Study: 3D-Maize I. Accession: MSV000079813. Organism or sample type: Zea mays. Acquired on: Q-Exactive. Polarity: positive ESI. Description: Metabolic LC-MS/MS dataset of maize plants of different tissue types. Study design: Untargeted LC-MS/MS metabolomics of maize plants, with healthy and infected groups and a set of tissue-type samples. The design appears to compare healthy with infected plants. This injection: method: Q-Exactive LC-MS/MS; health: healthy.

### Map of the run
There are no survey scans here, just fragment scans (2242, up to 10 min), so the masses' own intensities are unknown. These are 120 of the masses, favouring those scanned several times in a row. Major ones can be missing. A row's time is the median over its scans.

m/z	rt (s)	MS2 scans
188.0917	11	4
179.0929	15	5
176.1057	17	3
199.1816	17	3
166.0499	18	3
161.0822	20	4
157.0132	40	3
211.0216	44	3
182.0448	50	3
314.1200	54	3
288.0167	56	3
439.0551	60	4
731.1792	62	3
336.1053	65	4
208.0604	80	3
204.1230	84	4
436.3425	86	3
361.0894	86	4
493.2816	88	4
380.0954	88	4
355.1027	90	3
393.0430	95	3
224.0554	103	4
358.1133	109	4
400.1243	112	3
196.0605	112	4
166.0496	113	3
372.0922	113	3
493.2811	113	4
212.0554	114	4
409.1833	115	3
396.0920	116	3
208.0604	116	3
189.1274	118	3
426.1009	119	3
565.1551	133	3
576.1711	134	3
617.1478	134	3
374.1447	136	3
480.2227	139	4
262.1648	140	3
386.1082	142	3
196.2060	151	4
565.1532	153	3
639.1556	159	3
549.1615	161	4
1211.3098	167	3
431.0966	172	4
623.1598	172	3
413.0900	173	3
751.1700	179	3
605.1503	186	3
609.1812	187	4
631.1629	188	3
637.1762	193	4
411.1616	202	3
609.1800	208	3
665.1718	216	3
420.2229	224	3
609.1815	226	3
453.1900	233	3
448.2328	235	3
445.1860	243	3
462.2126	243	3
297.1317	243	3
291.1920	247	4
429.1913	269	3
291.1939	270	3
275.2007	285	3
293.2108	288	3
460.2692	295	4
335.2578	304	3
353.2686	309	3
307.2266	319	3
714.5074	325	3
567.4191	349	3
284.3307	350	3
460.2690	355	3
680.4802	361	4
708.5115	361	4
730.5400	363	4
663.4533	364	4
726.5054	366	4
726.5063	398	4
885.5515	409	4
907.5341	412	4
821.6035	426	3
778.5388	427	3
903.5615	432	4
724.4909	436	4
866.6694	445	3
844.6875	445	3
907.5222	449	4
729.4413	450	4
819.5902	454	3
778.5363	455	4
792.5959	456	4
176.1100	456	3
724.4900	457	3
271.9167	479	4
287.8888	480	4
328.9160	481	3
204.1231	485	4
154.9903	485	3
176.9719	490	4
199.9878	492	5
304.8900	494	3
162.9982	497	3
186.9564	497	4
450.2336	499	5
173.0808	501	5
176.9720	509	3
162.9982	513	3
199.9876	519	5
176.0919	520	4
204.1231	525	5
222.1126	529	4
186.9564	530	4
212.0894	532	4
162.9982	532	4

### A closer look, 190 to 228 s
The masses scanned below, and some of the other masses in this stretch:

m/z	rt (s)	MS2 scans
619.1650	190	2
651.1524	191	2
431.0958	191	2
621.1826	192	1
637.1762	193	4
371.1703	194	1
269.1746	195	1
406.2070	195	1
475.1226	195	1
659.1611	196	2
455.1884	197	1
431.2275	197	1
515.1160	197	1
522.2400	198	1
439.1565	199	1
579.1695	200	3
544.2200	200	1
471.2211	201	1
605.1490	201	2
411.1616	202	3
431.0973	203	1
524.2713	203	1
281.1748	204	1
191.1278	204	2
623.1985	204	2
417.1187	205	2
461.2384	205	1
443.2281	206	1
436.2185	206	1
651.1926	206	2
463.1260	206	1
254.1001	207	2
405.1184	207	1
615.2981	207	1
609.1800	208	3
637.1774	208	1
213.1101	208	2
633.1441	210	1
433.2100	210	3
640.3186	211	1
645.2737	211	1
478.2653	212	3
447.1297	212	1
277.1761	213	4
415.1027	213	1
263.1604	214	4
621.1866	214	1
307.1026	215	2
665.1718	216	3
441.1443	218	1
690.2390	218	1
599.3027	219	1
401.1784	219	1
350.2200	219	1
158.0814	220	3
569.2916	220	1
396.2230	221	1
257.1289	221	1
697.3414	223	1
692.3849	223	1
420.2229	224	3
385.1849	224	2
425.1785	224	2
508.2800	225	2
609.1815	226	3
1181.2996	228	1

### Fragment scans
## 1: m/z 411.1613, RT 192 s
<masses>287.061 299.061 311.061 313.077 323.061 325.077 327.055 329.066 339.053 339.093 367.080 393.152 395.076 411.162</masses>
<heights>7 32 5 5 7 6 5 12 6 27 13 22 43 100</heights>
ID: Best ion formula, uncertain: C18H28NaO9+. Another ion of the same compound would help confirm this. Much of the strong signal is not assigned to this ion.

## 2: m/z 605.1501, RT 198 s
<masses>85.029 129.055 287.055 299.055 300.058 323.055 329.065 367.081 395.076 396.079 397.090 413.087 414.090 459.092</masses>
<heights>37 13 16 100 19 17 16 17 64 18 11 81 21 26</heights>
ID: Ion C28H29O15+, likely [M+H]+ of C28H28O15; structure open.
Assigned peaks: 85.029: C4H5O2+ | 129.055: C6H9O3+ | 287.055: C15H11O6+ | 299.055: C16H11O6+ | 323.055: C18H11O6+ | 329.065: C17H13O7+ | 367.081: C20H15O7+ | 395.076: C21H15O8+ | 413.087: C21H17O9+ (C7H12O6 lost) | 459.092: C22H19O11+ (C6H10O4 lost)

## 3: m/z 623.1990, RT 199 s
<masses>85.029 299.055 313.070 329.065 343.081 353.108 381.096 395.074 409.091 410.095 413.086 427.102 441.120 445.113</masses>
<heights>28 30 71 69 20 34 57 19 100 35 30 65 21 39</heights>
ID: Ion C29H35O15+, likely [M+H]+ of C29H34O15; structure open.
Assigned peaks: 85.029: C4H5O2+ | 299.055: C16H11O6+ | 313.070: C17H13O6+ | 329.065: C17H13O7+ | 343.081: C18H15O7+ | 353.108: C13H21O11+ | 381.096: C21H17O7+ | 413.086: C21H17O9+ | 427.102: C22H19O9+ (C7H16O6 lost) | 441.120: C23H21O9+ (C6H14O6 lost) | 445.113: C22H21O10+ (C7H14O5 lost)

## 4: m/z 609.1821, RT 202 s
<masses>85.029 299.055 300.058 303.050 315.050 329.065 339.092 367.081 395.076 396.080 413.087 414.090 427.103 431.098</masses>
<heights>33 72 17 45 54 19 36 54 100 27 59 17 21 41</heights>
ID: The ion is C28H33O15+.
Assigned peaks: 85.029: C4H5O2+ | 299.055: C16H11O6+ | 303.050: C15H11O7+ | 315.050: C16H11O7+ | 329.065: C17H13O7+ | 339.092: C12H19O11+ | 367.081: C20H15O7+ | 413.087: C21H17O9+ (C7H16O6 lost) | 427.103: C22H19O9+ (C6H14O6 lost) | 431.098: C21H19O10+ (C7H14O5 lost)

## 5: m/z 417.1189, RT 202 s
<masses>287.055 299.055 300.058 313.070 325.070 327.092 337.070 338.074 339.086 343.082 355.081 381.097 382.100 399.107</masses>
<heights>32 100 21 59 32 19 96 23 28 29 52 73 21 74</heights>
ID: [M+H]+ of C21H20O9; a weak lead is CC1OC(c2c(O)cc(O)c3c(=O)cc(-c4ccc(O)c(O)c4)oc23)CC(O)C1O or something close to it.
Assigned peaks: 287.055: C15H11O6+ (C6H10O3 lost) | 299.055: C16H11O6+ (C5H10O3 lost) | 313.070: C17H13O6+ (C4H8O3 lost) | 325.070: C18H13O6+ (C3H8O3 lost) | 337.070: C19H13O6+ | 339.086: C19H15O6+ (C2H6O3 lost) | 343.082: C18H15O7+ (C3H6O2 lost) | 355.081: C19H15O7+ (C2H6O2 lost) | 381.097: C21H17O7+ (2 H2O lost) | 399.107: C21H19O8+ (H2O lost)
Ranked candidates for C21H20O9 [M+H]+: 6% CC1OC(c2c(O)cc(O)c3c(=O)cc(-c4ccc(O)c(O)c4)oc23)CC(O)C1O | 4% CC1OC(c2c(O)cc3oc(-c4ccc(O)c(O)c4)cc(=O)c3c2O)CC(O)C1O | 90% not listed

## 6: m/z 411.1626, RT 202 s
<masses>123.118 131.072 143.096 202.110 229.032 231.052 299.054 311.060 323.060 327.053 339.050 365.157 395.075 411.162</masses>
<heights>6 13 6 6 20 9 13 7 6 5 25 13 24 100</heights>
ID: Best ion formula, uncertain: C18H28NaO9+. Another ion of the same compound would help confirm this.

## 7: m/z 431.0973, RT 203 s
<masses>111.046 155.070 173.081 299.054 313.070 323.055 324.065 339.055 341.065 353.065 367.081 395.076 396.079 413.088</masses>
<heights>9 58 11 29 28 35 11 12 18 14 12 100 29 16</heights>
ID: Ion C21H19O10+, likely [M+H]+ of C21H18O10; structure open. Class: Flavonoids.
Assigned peaks: 155.070: C8H11O3+ | 299.054: C16H11O6+ (C5H8O4 lost) | 313.070: C17H13O6+ (C4H6O4 lost) | 323.055: C18H11O6+ (C3H8O4 lost) | 324.065: C18H12O6+• | 341.065: C18H13O7+ (C3H6O3 lost) | 353.065: C19H13O7+ (C2H6O3 lost) | 367.081: C20H15O7+ (CH2O2 + H2O lost) | 395.076: C21H15O8+ (2 H2O lost) | 413.088: C21H17O9+ (H2O lost)
Ranked candidates for C21H18O10 [M+H]+: 12% Derhamnosylmaysin, CC1OC(c2c(O)cc3oc(-c4ccc(O)c(O)c4)cc(=O)c3c2O)C(O)C(O)C1=O | 88% not listed

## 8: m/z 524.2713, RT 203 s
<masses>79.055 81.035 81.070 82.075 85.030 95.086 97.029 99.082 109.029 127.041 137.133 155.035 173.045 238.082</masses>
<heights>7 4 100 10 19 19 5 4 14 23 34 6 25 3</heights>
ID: Ion C23H42NO12+, likely [M+NH4]+ of C23H38O12; structure open.
Assigned peaks: 79.055: C6H7+ | 81.070: C6H9+ | 95.086: C7H11+ | 97.029: C5H5O2+ | 109.029: C6H5O2+ | 137.133: C10H17+ | 155.035: C7H7O4+ | 173.045: C7H9O5+

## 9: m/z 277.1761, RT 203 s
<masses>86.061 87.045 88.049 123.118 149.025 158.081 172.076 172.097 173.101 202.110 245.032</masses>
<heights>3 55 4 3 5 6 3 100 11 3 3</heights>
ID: Best ion formula, uncertain: C12H25N2O5+.
Assigned peaks: 87.045: C4H7O2+ (C8H18N2O3 lost) | 158.081: C7H12NO3+ (C5H13NO2 lost) | 172.097: C8H14NO3+ (C4H11NO2 lost)

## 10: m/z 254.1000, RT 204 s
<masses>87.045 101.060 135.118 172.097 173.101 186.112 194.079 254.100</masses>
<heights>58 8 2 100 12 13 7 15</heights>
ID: Tentatively 2-[acetyl(2-acetyloxyethyl)amino]ethyl acetate, CC(=O)OCCN(CCOC(C)=O)C(C)=O (C10H17NO5, [M+Na]+).
Assigned peaks: 87.045: C4H7O2+ (C6H10NNaO3 lost) | 101.060: C5H9O2+ (C5H8NNaO3 lost) | 172.097: C8H14NO3+ (C2H3NaO2 lost) | 186.112: C9H16NO3+ (CHNaO2 lost) | 194.079: C8H13NNaO3+ (C2H4O2 lost) | 254.100: precursor
Ranked candidates for C10H17NO5 [M+Na]+: 65% 2-[acetyl(2-acetyloxyethyl)amino]ethyl acetate, CC(=O)OCCN(CCOC(C)=O)C(C)=O | 35% not listed

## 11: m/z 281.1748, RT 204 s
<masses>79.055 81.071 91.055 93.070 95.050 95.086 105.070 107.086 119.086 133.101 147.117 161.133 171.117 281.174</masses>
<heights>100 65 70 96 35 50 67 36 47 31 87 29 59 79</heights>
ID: The ion is C16H25O4+.
Assigned peaks: 79.055: C6H7+ | 81.071: C6H9+ | 91.055: C7H7+ (C9H18O4 lost) | 93.070: C7H9+ (C9H16O4 lost) | 95.050: C6H7O+ (C10H18O3 lost) | 95.086: C7H11+ (C9H14O4 lost) | 105.070: C8H9+ (C8H16O4 lost) | 107.086: C8H11+ (C8H14O4 lost) | 119.086: C9H11+ (C7H14O4 lost) | 133.101: C10H13+ (C6H12O4 lost) | 147.117: C11H15+ (C5H10O4 lost) | 161.133: C12H17+ (C4H8O4 lost) | 171.117: C13H15+ | 281.174: precursor

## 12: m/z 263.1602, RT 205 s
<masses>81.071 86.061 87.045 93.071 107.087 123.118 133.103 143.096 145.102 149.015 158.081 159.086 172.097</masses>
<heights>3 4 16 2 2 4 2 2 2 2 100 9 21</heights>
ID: Best ion formula, uncertain: C11H23N2O5+. Another ion of the same compound would help confirm this.
Assigned peaks: 158.081: C7H12NO3+ (C4H11NO2 lost) | 172.097: C8H14NO3+ (C3H9NO2 lost)

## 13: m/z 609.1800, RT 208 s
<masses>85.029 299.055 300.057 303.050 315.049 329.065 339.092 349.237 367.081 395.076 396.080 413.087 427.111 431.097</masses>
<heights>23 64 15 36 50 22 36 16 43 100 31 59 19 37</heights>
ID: The ion is C28H33O15+. Class: Flavonoids.
Assigned peaks: 85.029: C4H5O2+ | 299.055: C16H11O6+ | 303.050: C15H11O7+ | 315.049: C16H11O7+ | 329.065: C17H13O7+ | 339.092: C12H19O11+ | 367.081: C20H15O7+ | 413.087: C21H17O9+ (C7H16O6 lost) | 427.111: C15H23O14+ (C13H10O lost) | 431.097: C21H19O10+ (C7H14O5 lost)

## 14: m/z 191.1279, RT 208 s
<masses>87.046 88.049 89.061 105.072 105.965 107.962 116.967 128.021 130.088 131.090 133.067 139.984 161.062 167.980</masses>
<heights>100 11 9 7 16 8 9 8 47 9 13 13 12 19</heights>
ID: Ion C9H19O4+, likely [M+H]+ of C9H18O4; structure open. Much of the strong signal is not assigned to this ion.

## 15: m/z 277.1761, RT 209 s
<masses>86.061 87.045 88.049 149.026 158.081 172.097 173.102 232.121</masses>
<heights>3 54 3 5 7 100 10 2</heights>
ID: Best ion formula, uncertain: C12H25N2O5+.
Assigned peaks: 87.045: C4H7O2+ (C8H18N2O3 lost) | 158.081: C7H12NO3+ (C5H13NO2 lost) | 172.097: C8H14NO3+ (C4H11NO2 lost)

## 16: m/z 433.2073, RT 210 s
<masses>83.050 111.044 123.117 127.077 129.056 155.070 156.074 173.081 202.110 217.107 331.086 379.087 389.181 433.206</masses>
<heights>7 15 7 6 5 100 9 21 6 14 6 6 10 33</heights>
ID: Tentatively 1,4,7,14,17,20-hexaoxacyclohexacosane-8,13,21,26-tetrone, O=C1CCCCC(=O)OCCOCCOC(=O)CCCCC(=O)OCCOCCO1 (C20H32O10, [M+H]+). Class: Carboxylic acids and derivatives. A better scan would help confirm this.
Assigned peaks: 83.050: C5H7O+ | 111.044: C6H7O2+ | 123.117: C9H15+ | 155.070: C8H11O3+ | 173.081: C8H13O4+ | 217.107: C10H17O5+ | 389.181: C18H29O9+ (C2H4O lost) | 433.206: precursor
Ranked candidates for C20H32O10 [M+H]+: 60% 1,4,7,14,17,20-hexaoxacyclohexacosane-8,13,21,26-tetrone, O=C1CCCCC(=O)OCCOCCOC(=O)CCCCC(=O)OCCOCCO1 | 40% not listed

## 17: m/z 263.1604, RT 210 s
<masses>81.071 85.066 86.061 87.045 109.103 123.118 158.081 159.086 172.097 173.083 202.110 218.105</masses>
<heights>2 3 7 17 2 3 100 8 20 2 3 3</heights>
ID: Best ion formula, uncertain: C11H23N2O5+.
Assigned peaks: 87.045: C4H7O2+ (C7H16N2O3 lost) | 158.081: C7H12NO3+ (C4H11NO2 lost) | 172.097: C8H14NO3+ (C3H9NO2 lost)
Ranked candidates: 6% NCCOCCOCCNC(=O)CCCC(=O)O as [M+H]+ | 6% 2-(butanoylamino)-5-ethoxy-5-oxopentanoic acid, CCCC(=O)NC(CCC(=O)OCC)C(=O)O as [M+NH4]+ | 88% not listed

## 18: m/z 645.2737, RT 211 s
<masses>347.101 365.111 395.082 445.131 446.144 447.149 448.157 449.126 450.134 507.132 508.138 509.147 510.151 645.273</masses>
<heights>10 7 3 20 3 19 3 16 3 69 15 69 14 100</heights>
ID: Ion C28H46NaO15+, likely [M+Na]+ of C28H46O15; structure open.
Assigned peaks: 445.131: C17H26NaO12+ | 449.126: C16H26NaO13+ (C12H20O2 lost) | 507.132: C18H28NaO15+ (C10H18 lost) | 509.147: C18H30NaO15+ (C10H16 lost) | 645.273: precursor

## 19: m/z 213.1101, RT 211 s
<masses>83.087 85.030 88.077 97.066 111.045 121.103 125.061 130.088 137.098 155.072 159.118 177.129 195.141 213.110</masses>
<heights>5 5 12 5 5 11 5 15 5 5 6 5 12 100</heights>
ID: Elutes with scan 14, and the two masses fit one molecule, C9H18O4, as [M+H]+ there and [M+Na]+ here. That would make the ion C9H18NaO4+.

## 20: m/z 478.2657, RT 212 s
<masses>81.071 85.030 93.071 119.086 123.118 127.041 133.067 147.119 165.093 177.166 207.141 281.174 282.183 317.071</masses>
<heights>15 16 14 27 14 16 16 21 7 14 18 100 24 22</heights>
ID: Ion C22H40NO10+, likely [M+NH4]+ of C22H36O10; structure open. A better scan would help confirm this.
Assigned peaks: 93.071: C7H9+ | 119.086: C9H11+ | 123.118: C9H15+ | 281.174: C16H25O4+ (C6H15NO6 lost) | 282.183: C16H26O4+•
Ranked candidates for C22H36O10 [M+NH4]+: 30% C=CC(C)(CCC=C(C)C)OC1OC(COC(=O)CC(C)(O)CC(=O)O)C(O)C(O)C1O | 70% not listed

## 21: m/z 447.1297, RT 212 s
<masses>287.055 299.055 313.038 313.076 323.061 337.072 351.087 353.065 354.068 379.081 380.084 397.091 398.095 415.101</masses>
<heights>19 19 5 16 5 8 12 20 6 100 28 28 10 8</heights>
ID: Ion C22H23O10+, likely [M+H]+ of C22H22O10; structure open.
Assigned peaks: 287.055: C15H11O6+ (C7H12O4 lost) | 299.055: C16H11O6+ (C6H12O4 lost) | 337.072: C19H13O6+ | 351.087: C20H15O6+ | 353.065: C19H13O7+ | 379.081: C21H15O7+ | 397.091: C21H17O8+

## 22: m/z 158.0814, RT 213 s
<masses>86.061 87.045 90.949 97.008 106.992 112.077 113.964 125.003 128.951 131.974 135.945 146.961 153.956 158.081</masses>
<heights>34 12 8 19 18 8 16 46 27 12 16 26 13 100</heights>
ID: The ion is C7H12NO3+. Another ion of the same compound would help confirm this. Much of the strong signal is not assigned to this ion.

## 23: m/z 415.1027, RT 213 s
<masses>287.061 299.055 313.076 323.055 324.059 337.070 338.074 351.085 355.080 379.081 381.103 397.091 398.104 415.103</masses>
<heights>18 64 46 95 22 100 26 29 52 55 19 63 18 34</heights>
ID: The ion is C21H19O9+. Possibly formed in the source.
Assigned peaks: 299.055: C16H11O6+ (C5H8O3 lost) | 323.055: C18H11O6+ (C3H8O3 lost) | 337.070: C19H13O6+ (C2H6O3 lost) | 355.080: C19H15O7+ (C2H4O2 lost) | 379.081: C21H15O7+ (2 H2O lost) | 397.091: C21H17O8+ (H2O lost) | 415.103: precursor

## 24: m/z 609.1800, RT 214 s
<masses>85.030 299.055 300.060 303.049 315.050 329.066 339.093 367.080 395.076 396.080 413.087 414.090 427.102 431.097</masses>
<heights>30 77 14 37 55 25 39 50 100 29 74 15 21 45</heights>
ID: The ion is C28H33O15+.
Assigned peaks: 299.055: C16H11O6+ | 303.049: C15H11O7+ | 315.050: C16H11O7+ | 329.066: C17H13O7+ | 339.093: C12H19O11+ | 367.080: C20H15O7+ | 413.087: C21H17O9+ (C7H16O6 lost) | 427.102: C22H19O9+ (C6H14O6 lost) | 431.097: C21H19O10+ (C7H14O5 lost)

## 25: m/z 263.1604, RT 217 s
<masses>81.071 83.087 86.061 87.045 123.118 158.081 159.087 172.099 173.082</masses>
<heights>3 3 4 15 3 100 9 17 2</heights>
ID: Best ion formula, uncertain: C11H23N2O5+.
Assigned peaks: 87.045: C4H7O2+ (C7H16N2O3 lost) | 158.081: C7H12NO3+ (C4H11NO2 lost) | 172.099: C11H12N2+•
Ranked candidates: 6% NCCOCCOCCNC(=O)CCCC(=O)O as [M+H]+ | 6% 2-(butanoylamino)-5-ethoxy-5-oxopentanoic acid, CCCC(=O)NC(CCC(=O)OCC)C(=O)O as [M+NH4]+ | 88% not listed

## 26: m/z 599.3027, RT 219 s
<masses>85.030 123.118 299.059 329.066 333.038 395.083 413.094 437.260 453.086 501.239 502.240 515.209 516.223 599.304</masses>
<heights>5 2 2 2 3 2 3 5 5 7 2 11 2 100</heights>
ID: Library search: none. No formula scored well. Fragments with one fitting formula: 123.118 C9H15+.

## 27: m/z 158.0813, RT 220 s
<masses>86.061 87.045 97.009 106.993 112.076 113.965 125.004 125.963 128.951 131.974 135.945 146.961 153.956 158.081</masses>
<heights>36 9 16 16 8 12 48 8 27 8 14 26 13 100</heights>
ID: The ion is C7H12NO3+. Another ion of the same compound would help confirm this. Much of the strong signal is not assigned to this ion.

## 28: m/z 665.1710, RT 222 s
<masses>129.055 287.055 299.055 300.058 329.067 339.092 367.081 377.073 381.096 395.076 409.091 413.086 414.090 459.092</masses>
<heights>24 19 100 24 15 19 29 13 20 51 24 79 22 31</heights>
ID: Ion C30H33O17+, likely [M+H]+ of C30H32O17; structure open.
Assigned peaks: 129.055: C6H9O3+ | 287.055: C15H11O6+ | 299.055: C16H11O6+ | 329.067: C17H13O7+ | 339.092: C12H19O11+ | 367.081: C20H15O7+ | 377.073: C14H17O12+ | 381.096: C21H17O7+ | 395.076: C21H15O8+ | 409.091: C22H17O8+ | 413.086: C21H17O9+ | 459.092: C22H19O11+

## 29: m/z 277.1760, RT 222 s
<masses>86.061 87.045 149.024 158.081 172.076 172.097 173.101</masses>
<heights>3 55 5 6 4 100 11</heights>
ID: Best ion formula, uncertain: C12H25N2O5+.
Assigned peaks: 87.045: C4H7O2+ (C8H18N2O3 lost) | 149.024: C8H5O3+ | 158.081: C7H12NO3+ (C5H13NO2 lost) | 172.097: C8H14NO3+ (C4H11NO2 lost)

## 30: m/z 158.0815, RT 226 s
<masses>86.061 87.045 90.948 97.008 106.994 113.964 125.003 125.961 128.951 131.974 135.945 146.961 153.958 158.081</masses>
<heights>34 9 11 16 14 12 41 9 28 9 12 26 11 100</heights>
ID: The ion is C7H12NO3+. Another ion of the same compound would help confirm this. Much of the strong signal is not assigned to this ion.

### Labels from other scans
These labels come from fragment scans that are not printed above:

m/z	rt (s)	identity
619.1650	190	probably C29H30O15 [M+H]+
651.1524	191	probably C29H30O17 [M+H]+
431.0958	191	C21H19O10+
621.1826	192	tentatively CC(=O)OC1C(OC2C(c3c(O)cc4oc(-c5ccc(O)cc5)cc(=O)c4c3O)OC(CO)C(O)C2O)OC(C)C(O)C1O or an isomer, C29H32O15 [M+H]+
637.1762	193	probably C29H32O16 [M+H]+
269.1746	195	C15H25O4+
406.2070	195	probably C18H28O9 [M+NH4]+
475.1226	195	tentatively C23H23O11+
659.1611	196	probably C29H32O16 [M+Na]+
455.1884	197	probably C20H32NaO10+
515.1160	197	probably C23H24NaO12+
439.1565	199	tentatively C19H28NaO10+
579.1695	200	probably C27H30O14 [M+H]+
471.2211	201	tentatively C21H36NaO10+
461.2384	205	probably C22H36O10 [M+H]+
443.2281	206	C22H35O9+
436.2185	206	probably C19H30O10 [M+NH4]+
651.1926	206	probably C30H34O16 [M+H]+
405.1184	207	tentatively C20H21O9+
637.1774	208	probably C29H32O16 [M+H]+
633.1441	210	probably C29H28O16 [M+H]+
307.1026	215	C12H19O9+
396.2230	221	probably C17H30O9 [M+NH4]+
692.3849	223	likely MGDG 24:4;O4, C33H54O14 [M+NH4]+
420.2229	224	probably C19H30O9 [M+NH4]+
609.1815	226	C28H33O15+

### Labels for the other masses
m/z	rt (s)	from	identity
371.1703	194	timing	probably [M+H-H2O]+ of the molecule that gives 406.2070 (C18H28O9)
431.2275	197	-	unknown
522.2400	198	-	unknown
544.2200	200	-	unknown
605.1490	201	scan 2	probably C28H28O15 [M+H]+
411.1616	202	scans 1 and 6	tentatively C18H28NaO9+ (the spectrum may be mixed)
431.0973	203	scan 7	probably C21H18O10 [M+H]+
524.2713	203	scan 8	probably C23H38O12 [M+NH4]+
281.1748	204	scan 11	C16H25O4+
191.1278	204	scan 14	probably C9H18O4 [M+H]+ (the spectrum may be mixed)
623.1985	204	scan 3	probably C29H34O15 [M+H]+
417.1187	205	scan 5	tentatively CC1OC(c2c(O)cc(O)c3c(=O)cc(-c4ccc(O)c(O)c4)oc23)CC(O)C1O or an isomer, C21H20O9 [M+H]+
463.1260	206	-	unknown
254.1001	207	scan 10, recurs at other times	tentatively 2-[acetyl(2-acetyloxyethyl)amino]ethyl acetate, C10H17NO5 [M+Na]+, usually a lab contaminant (perhaps background, or a peak's tail)
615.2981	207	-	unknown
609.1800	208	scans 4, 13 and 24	C28H33O15+
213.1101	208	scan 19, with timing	probably [M+Na]+ of the molecule that gives 191.1278 (C9H18O4)
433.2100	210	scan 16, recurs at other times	tentatively 1,4,7,14,17,20-hexaoxacyclohexacosane-8,13,21,26-tetrone, C20H32O10 [M+H]+, usually a lab contaminant (perhaps background, or a peak's tail)
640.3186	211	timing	probably [M+NH4]+ of the molecule that gives 645.2737 (C28H46O15)
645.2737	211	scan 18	probably C28H46O15 [M+Na]+
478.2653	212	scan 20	probably C22H36O10 [M+NH4]+
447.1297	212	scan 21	probably C22H22O10 [M+H]+
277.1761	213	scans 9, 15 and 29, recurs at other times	tentatively C12H25N2O5+ (perhaps background, or a peak's tail)
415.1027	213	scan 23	C21H19O9+
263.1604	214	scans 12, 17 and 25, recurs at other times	tentatively C11H23N2O5+ (perhaps background, or a peak's tail)
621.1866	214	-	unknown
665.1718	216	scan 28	probably C30H32O17 [M+H]+
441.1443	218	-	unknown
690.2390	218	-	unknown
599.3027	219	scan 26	unknown
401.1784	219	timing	probably [M+Na]+ of the molecule that gives 396.2230 (C17H30O9)
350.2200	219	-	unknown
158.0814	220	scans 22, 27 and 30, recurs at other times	probably C7H12NO3+ (the spectrum may be mixed) (perhaps background, or a peak's tail)
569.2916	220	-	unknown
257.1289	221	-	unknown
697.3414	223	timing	probably [M+Na]+ of the molecule that gives 692.3849 (likely MGDG 24:4;O4)
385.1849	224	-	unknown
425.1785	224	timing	probably [M+Na]+ of the molecule that gives 420.2229 (C19H30O9)
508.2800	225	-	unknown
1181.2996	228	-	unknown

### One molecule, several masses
- At 195 s, 2 masses probably come from one molecule, C18H28O9: 406.2070 [M+NH4]+ and 371.1703 [M+H-H2O]+.
- At 204 s, 2 masses probably come from one molecule, C9H18O4: 191.1278 [M+H]+ and 213.1101 [M+Na]+.
- At 211 s, 2 masses probably come from one molecule, C28H46O15: 645.2737 [M+Na]+ and 640.3186 [M+NH4]+.
- At 221 s, 2 masses probably come from one molecule, C17H30O9: 396.2230 [M+NH4]+ and 401.1784 [M+Na]+.
- At 223 s, 2 masses probably come from one molecule, likely MGDG 24:4;O4 (C33H54O14): 692.3849 [M+NH4]+ and 697.3414 [M+Na]+.
- At 224 s, 2 masses probably come from one molecule, C19H30O9: 420.2229 [M+NH4]+ and 425.1785 [M+Na]+.